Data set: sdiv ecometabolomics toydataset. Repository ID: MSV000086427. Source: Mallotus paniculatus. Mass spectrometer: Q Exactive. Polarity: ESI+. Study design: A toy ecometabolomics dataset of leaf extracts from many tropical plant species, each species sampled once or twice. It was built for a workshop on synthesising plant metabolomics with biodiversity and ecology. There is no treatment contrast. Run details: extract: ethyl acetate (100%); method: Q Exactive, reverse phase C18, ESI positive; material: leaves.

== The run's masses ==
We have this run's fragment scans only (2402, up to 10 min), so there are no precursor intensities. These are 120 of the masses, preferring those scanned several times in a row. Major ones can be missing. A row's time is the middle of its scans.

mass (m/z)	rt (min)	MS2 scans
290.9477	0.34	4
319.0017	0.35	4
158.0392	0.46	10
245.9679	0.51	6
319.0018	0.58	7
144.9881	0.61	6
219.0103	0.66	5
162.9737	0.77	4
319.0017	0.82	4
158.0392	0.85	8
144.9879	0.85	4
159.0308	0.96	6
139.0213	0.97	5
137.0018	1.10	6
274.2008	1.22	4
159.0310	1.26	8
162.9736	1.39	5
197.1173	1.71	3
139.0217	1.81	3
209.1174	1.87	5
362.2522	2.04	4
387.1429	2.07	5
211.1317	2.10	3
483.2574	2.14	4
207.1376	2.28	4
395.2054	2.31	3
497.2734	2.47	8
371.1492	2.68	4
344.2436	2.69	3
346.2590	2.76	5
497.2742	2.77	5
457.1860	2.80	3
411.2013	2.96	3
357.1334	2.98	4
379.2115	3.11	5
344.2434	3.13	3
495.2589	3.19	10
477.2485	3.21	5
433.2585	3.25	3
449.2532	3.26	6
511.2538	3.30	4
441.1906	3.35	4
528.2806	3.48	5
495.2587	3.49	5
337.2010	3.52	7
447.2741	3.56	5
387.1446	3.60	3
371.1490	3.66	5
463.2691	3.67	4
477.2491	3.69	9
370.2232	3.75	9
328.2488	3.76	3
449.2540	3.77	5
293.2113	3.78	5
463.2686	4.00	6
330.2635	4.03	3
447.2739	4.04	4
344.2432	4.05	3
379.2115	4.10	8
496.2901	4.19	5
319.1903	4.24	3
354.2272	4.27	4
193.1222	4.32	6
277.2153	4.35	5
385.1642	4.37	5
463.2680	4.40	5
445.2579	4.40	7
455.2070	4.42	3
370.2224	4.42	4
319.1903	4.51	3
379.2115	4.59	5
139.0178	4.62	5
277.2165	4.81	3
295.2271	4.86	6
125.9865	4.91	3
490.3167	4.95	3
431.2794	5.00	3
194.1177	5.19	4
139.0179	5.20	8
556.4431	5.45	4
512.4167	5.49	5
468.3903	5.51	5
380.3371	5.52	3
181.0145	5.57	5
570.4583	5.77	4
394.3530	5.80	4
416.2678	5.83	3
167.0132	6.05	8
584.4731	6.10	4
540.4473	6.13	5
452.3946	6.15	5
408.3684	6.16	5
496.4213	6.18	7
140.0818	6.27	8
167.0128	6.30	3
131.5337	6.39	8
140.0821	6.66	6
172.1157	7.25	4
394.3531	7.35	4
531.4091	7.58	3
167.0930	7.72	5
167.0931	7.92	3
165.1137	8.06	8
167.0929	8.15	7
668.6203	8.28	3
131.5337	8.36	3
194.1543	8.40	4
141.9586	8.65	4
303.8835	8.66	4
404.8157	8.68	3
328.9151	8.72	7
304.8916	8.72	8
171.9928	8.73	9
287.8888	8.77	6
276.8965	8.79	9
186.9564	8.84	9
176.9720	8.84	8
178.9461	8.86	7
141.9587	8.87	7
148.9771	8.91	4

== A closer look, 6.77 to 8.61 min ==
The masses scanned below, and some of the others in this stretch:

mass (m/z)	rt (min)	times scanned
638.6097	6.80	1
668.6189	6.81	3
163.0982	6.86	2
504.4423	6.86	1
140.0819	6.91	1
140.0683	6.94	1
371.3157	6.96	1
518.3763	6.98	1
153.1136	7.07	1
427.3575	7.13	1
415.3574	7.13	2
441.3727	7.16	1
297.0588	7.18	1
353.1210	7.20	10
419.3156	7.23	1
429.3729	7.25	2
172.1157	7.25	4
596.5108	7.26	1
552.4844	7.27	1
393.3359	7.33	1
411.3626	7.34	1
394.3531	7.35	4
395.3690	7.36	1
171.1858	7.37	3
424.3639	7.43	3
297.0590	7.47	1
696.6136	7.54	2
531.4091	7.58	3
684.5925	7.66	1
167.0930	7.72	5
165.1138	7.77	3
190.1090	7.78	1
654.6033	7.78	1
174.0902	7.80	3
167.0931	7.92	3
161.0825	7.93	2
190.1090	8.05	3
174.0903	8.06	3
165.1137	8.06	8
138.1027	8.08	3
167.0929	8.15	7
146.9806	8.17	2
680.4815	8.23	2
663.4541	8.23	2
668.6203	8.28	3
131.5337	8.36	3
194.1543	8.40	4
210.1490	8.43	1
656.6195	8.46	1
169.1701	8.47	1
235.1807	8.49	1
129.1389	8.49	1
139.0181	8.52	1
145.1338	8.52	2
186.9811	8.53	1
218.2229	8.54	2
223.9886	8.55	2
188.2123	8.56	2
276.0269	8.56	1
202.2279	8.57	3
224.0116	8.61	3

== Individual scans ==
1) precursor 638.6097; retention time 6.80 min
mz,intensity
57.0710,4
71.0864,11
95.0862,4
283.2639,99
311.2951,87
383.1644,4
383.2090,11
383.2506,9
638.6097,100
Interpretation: The ion is C40H80NO4+.
Fragment ions: 57.0710 = C4H9+; 71.0864 = C5H11+; 95.0862 = C7H11+; 283.2639 = C18H35O2+; 311.2951 = C20H39O2+; 638.6097 = C40H80NO4+ (precursor)

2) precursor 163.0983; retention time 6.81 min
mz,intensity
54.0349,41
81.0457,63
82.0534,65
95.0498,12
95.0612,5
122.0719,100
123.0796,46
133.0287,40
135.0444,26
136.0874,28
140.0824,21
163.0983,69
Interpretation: The ion is C8H11N4+.
Fragment ions: 54.0349 = C3H4N+; 81.0457 = C4H5N2+ loss of C4H6N2; 95.0612 = C5H7N2+ loss of C3H4N2; 122.0719 = C6H8N3+ loss of C2H3N; 123.0796 = C6H9N3+•; 136.0874 = C7H10N3+ loss of HCN; 163.0983 = C8H11N4+ (precursor)

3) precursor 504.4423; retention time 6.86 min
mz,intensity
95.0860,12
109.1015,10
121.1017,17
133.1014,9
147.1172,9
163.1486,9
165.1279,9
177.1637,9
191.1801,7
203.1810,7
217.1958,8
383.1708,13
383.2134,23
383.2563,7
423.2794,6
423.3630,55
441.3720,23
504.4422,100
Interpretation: The ion is C32H58NO3+.
Fragment ions: 95.0860 = C7H11+; 109.1015 = C8H13+; 121.1017 = C9H13+; 133.1014 = C10H13+; 147.1172 = C11H15+; 163.1486 = C12H19+; 165.1279 = C11H17O+; 177.1637 = C13H21+; 191.1801 = C14H23+; 203.1810 = C15H23+; 217.1958 = C16H25+; 423.3630 = C30H47O+; 441.3720 = C30H49O2+; 504.4422 = C32H58NO3+ (precursor)

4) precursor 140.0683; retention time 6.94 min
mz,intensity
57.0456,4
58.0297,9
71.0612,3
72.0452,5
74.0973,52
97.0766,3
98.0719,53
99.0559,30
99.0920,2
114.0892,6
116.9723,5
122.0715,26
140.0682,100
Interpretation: Low-mass fragments fit 99.0559 C4H7N2O+, 72.0452 C3H6NO+, 71.0612 C3H7N2+, 58.0297 C2H4NO+. No formula scored well. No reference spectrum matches.

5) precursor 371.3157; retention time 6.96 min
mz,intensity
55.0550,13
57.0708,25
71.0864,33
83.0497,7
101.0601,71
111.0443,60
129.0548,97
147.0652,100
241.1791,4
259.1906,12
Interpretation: C22H42O4, seen as [M+H]+. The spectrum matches Di(2-ethylhexyl) adipate, CCCCC(CC)COC(=O)CCCCC(=O)OCC(CC)CCCC (MSI level 2). Regioisomers cannot be ruled out by MS2.
Fragment ions: 55.0550 = C4H7+; 57.0708 = C4H9+ (*CCCC); 71.0864 = C5H11+; 83.0497 = C5H7O+; 101.0601 = C5H9O2+; 111.0443 = C6H7O2+; 129.0548 = C6H9O3+; 147.0652 = C6H11O4+; 241.1791 = C14H25O3+ (*C(=O)CCCCC(=O)OCC(CC)CCCC); 259.1906 = C14H27O4+ (*OC(=O)CCCCC(=O)OCC(CC)CCCC)

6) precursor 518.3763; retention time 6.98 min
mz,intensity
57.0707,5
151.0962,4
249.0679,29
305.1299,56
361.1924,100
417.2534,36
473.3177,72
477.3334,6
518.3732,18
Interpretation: Mass differences fit C2H7N to 473.3177. Low-mass fragments fit 57.0707 C4H9+. No formula scored well. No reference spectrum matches.

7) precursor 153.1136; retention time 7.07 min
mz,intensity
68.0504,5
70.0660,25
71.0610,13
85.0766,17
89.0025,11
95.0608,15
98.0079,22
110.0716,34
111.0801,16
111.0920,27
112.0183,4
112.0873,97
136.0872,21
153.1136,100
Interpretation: The ion is C7H13N4+.
Fragment ions: 68.0504 = C4H6N+ loss of C3H7N3; 70.0660 = C4H8N+ loss of C3H5N3; 71.0610 = C3H7N2+ loss of C4H6N2; 85.0766 = C4H9N2+ loss of C3H4N2; 95.0608 = C5H7N2+ loss of C2H6N2; 110.0716 = C5H8N3+ loss of C2H5N; 111.0920 = C6H11N2+ loss of CH2N2; 112.0873 = C5H10N3+ loss of C2H3N; 136.0872 = C7H10N3+ loss of NH3; 153.1136 = C7H13N4+ (precursor)

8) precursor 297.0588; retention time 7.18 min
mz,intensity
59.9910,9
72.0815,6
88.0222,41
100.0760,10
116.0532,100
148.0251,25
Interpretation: Tentative composition C9H17N2O5S2+.
Fragment ions: 59.9910 = CH2NS+; 72.0815 = C4H10N+; 88.0222 = C3H6NS+; 100.0760 = C5H10NO+; 116.0532 = C5H10NS+

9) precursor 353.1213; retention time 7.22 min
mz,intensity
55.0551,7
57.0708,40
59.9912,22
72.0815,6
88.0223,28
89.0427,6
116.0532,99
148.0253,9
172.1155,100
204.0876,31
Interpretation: Low-mass fragments fit 72.0815 C4H10N+, 57.0708 C4H9+, 55.0551 C4H7+. No formula scored well. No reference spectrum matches.

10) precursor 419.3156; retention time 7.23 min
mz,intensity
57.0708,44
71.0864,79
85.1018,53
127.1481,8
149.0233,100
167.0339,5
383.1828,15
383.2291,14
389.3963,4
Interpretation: Formula C26H42O4 ([M+H]+), rings plus double bonds: 6. No structure assigned.
Fragment ions: 57.0708 = C4H9+; 71.0864 = C5H11+; 85.1018 = C6H13+; 127.1481 = C9H19+; 149.0233 = C8H5O3+; 167.0339 = C8H7O4+

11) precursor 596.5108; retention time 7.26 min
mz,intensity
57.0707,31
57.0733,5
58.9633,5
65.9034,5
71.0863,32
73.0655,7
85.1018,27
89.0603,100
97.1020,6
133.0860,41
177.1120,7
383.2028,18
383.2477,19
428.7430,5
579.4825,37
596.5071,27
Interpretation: [M+NH4]+ of C32H66O8; a weak lead is CCCCCCCCCCCCCCCCCCOCCOCCOCCOCCOCCOCCOCCO or something close to it.
Fragment ions: 57.0707 = C4H9+; 71.0863 = C5H11+; 73.0655 = C4H9O+; 85.1018 = C6H13+; 97.1020 = C7H13+; 579.4825 = C32H67O8+ loss of NH3; 596.5071 = C32H70NO8+ (precursor)

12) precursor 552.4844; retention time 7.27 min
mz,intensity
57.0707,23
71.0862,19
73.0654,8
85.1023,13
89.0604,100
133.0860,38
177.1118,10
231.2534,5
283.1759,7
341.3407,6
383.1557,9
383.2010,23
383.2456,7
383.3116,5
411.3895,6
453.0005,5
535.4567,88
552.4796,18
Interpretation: [M+NH4]+ of C30H62O7; a weak lead is CCCCCCCCCCCCCCCCCCOCCOCCOCCOCCOCCOCCO or something close to it.
Fragment ions: 57.0707 = C4H9+; 71.0862 = C5H11+; 73.0654 = C4H9O+; 85.1023 = C6H13+; 283.1759 = C12H27O7+; 535.4567 = C30H63O7+ loss of NH3; 552.4796 = C30H66NO7+ (precursor)

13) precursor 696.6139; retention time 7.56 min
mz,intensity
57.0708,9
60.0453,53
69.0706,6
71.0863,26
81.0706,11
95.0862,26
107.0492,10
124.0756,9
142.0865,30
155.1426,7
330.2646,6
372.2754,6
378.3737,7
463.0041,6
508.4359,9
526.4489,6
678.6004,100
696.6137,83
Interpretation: Tentative composition C42H82NO6+.
Fragment ions: 57.0708 = C4H9+; 60.0453 = C2H6NO+; 69.0706 = C5H9+; 71.0863 = C5H11+; 81.0706 = C6H9+; 95.0862 = C7H11+; 107.0492 = C7H7O+; 124.0756 = C7H10NO+; 142.0865 = C7H12NO2+; 155.1426 = C10H19O+; 330.2646 = C18H36NO4+; 372.2754 = C20H38NO5+; 378.3737 = C25H48NO+; 508.4359 = C31H58NO4+; 526.4489 = C31H60NO5+; 696.6137 = C42H82NO6+ (precursor)

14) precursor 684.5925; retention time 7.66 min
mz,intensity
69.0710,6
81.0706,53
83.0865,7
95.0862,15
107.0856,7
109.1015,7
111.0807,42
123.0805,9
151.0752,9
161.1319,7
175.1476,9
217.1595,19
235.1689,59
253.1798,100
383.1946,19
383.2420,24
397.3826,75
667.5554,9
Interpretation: Tentative composition C44H78NO4+.
Fragment ions: 69.0710 = C5H9+; 81.0706 = C6H9+; 83.0865 = C6H11+; 95.0862 = C7H11+; 107.0856 = C8H11+; 109.1015 = C8H13+; 111.0807 = C7H11O+; 123.0805 = C8H11O+; 151.0752 = C9H11O2+; 161.1319 = C12H17+; 175.1476 = C13H19+; 217.1595 = C15H21O+; 235.1689 = C15H23O2+; 253.1798 = C15H25O3+; 397.3826 = C29H49+

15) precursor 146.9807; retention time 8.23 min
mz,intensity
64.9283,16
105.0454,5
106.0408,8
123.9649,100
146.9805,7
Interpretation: Probably not a sample metabolite as such: magnesium adduct ion, MgC2H4N2O2Cl+.

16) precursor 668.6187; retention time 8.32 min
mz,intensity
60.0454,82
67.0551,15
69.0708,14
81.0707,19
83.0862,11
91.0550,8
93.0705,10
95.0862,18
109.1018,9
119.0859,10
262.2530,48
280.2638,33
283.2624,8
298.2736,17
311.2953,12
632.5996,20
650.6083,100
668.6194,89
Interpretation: Ion C41H82NO5+, likely [M+H]+ of C41H81NO5; structure open.
Fragment ions: 60.0454 = C2H6NO+; 67.0551 = C5H7+; 69.0708 = C5H9+; 81.0707 = C6H9+; 83.0862 = C6H11+; 91.0550 = C7H7+; 93.0705 = C7H9+; 95.0862 = C7H11+; 109.1018 = C8H13+; 119.0859 = C9H11+; 262.2530 = C18H32N+; 280.2638 = C18H34NO+; 283.2624 = C18H35O2+; 298.2736 = C18H36NO2+; 311.2953 = C20H39O2+; 632.5996 = C41H78NO3+ loss of 2 H2O; 650.6083 = C41H80NO4+ loss of H2O; 668.6194 = C41H82NO5+ (precursor)

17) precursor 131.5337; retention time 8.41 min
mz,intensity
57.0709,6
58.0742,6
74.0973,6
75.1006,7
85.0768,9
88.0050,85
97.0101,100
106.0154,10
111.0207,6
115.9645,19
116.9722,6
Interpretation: No formula scored well. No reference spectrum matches.

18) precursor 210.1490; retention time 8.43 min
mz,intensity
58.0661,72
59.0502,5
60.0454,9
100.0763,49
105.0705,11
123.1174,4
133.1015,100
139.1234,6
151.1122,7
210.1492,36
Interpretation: The ion is C12H20NO2+.
Fragment ions: 58.0661 = C3H8N+; 59.0502 = C3H7O+; 60.0454 = C2H6NO+; 100.0763 = C5H10NO+; 105.0705 = C8H9+; 123.1174 = C9H15+ loss of C3H5NO2; 133.1015 = C10H13+ loss of C2H7NO2; 151.1122 = C10H15O+ loss of C2H5NO; 210.1492 = C12H20NO2+ (precursor)

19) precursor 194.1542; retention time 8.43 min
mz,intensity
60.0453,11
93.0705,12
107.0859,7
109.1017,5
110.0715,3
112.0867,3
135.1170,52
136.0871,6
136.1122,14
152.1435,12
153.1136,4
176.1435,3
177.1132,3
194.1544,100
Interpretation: Ion C12H20NO+, likely [M+H]+ of C12H19NO; structure open.
Possible structures for C12H19NO [M+H]+ (probability): N-(1-adamantyl)acetamide, CC(=O)NC12CC3CC(CC(C3)C1)C2: 0.06; N-(4,7,7-trimethyl-3-bicyclo[4.1.0]hept-4-enyl)acetamide, CC(=O)NC1CC2C(C=C1C)C2(C)C: 0.04; something else: 0.90
Fragment ions: 60.0453 = C2H6NO+; 93.0705 = C7H9+; 107.0859 = C8H11+ loss of C4H9NO; 109.1017 = C8H13+ loss of C4H7NO; 135.1170 = C10H15+ loss of C2H5NO; 136.1122 = C9H14N+ loss of C3H6O; 152.1435 = C10H18N+ loss of C2H2O; 176.1435 = C12H18N+ loss of H2O; 194.1544 = C12H20NO+ (precursor)

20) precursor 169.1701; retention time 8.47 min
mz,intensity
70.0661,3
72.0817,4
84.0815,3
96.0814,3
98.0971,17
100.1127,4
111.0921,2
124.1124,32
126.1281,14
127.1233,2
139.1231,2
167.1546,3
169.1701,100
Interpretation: Ion C10H21N2+, likely [M+H]+ of C10H20N2; structure open.
Fragment ions: 70.0661 = C4H8N+ loss of C6H13N; 72.0817 = C4H10N+ loss of C6H11N; 84.0815 = C5H10N+ loss of C5H11N; 96.0814 = C6H10N+ loss of C4H11N; 98.0971 = C6H12N+ loss of C4H9N; 100.1127 = C6H14N+ loss of C4H7N; 111.0921 = C6H11N2+ loss of C4H10; 124.1124 = C8H14N+ loss of C2H7N; 126.1281 = C8H16N+ loss of C2H5N; 127.1233 = C7H15N2+ loss of C3H6; 139.1231 = C8H15N2+ loss of C2H6; 169.1701 = C10H21N2+ (precursor)

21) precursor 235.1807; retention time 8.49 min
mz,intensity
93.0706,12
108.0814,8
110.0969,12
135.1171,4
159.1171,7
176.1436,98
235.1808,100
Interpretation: Tentative composition C14H23N2O+.
Fragment ions: 93.0706 = C7H9+; 108.0814 = C7H10N+; 110.0969 = C7H12N+; 135.1171 = C10H15+; 159.1171 = C12H15+ loss of C2H8N2O; 176.1436 = C12H18N+ loss of C2H5NO; 235.1808 = C14H23N2O+ (precursor)

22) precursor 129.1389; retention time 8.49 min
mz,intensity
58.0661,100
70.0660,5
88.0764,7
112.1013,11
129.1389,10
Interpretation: Ion C7H17N2+, likely [M+H]+ of C7H16N2; structure open.
Fragment ions: 58.0661 = C3H8N+ loss of C4H9N; 70.0660 = C4H8N+ loss of C3H9N; 129.1389 = C7H17N2+ (precursor)

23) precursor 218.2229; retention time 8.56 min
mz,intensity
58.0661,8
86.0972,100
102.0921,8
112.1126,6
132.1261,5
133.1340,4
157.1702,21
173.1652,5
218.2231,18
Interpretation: Ion C11H28N3O+, likely [M+H]+ of C11H27N3O; structure open.
Fragment ions: 58.0661 = C3H8N+; 86.0972 = C5H12N+; 102.0921 = C5H12NO+; 112.1126 = C7H14N+; 133.1340 = C6H17N2O+ loss of C5H11N; 157.1702 = C9H21N2+ loss of C2H7NO; 173.1652 = C9H21N2O+ loss of C2H7N; 218.2231 = C11H28N3O+ (precursor)

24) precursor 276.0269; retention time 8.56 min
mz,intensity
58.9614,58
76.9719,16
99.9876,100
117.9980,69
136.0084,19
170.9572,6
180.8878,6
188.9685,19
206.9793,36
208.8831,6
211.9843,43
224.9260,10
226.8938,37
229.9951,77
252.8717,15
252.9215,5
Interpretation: Likely inorganic or metal-containing ion.

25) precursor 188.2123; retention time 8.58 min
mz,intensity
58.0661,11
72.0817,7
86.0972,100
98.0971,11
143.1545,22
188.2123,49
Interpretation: The ion is C10H26N3+.
Fragment ions: 58.0661 = C3H8N+; 72.0817 = C4H10N+; 86.0972 = C5H12N+; 98.0971 = C6H12N+; 143.1545 = C8H19N2+ loss of C2H7N; 188.2123 = C10H26N3+ (precursor)

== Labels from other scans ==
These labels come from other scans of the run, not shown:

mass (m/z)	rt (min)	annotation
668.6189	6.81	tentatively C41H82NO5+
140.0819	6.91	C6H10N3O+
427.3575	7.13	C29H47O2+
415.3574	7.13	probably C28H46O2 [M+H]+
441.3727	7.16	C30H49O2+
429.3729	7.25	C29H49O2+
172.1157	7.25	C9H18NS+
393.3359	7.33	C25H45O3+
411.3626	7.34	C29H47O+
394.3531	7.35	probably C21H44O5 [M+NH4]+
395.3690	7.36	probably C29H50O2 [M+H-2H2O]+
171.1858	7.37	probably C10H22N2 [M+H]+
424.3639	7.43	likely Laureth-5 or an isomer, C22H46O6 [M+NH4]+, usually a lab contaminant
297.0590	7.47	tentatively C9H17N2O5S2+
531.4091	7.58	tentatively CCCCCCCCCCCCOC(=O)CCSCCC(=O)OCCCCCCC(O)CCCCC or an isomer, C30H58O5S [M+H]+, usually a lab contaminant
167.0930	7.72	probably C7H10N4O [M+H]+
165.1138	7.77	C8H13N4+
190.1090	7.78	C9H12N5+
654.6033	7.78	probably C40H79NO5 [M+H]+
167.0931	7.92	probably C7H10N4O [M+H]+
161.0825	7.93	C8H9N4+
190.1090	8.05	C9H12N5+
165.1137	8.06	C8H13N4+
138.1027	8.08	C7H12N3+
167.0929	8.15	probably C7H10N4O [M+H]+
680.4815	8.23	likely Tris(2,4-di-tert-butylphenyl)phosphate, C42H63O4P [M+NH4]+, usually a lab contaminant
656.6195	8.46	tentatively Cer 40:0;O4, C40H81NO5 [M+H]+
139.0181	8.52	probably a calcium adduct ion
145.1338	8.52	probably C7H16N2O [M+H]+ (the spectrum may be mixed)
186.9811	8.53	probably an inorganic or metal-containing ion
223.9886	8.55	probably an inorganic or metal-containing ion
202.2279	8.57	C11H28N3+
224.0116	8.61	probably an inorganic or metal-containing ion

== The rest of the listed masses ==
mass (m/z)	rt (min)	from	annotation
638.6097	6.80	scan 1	C40H80NO4+
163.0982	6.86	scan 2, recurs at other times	C8H11N4+ (perhaps background, or a peak's tail)
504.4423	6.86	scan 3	C32H58NO3+
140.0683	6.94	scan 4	unknown
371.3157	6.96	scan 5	putatively Di(2-ethylhexyl) adipate, C22H42O4 [M+H]+, usually a lab contaminant
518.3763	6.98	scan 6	unknown
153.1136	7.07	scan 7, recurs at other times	C7H13N4+ (perhaps background, or a peak's tail)
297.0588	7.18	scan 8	tentatively C9H17N2O5S2+
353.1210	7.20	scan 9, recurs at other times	unknown (perhaps background, or a peak's tail)
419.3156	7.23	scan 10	probably C26H42O4 [M+H]+
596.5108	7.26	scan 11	tentatively CCCCCCCCCCCCCCCCCCOCCOCCOCCOCCOCCOCCOCCO or an isomer, C32H66O8 [M+NH4]+, usually a lab contaminant
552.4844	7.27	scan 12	tentatively CCCCCCCCCCCCCCCCCCOCCOCCOCCOCCOCCOCCO or an isomer, C30H62O7 [M+NH4]+, usually a lab contaminant
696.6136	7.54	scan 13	tentatively C42H82NO6+
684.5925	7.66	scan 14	tentatively C44H78NO4+
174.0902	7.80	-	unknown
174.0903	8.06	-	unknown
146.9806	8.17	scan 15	probably a magnesium adduct ion
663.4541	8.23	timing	probably [M+H]+ of the molecule that gives 680.4815 (likely Tris(2,4-di-tert-butylphenyl)phosphate), usually a lab contaminant
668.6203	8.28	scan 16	probably C41H81NO5 [M+H]+
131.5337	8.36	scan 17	unknown
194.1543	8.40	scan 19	probably C12H19NO [M+H]+
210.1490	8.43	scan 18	C12H20NO2+
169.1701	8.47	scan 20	probably C10H20N2 [M+H]+
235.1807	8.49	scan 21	tentatively C14H23N2O+
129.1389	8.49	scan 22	probably C7H16N2 [M+H]+
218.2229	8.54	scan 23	probably C11H27N3O [M+H]+
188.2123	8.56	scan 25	C10H26N3+
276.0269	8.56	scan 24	probably an inorganic or metal-containing ion

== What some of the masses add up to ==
- At 8.23 min, 2 masses probably come from one molecule, likely Tris(2,4-di-tert-butylphenyl)phosphate (C42H63O4P), usually a lab contaminant: 680.4815 [M+NH4]+ and 663.4541 [M+H]+.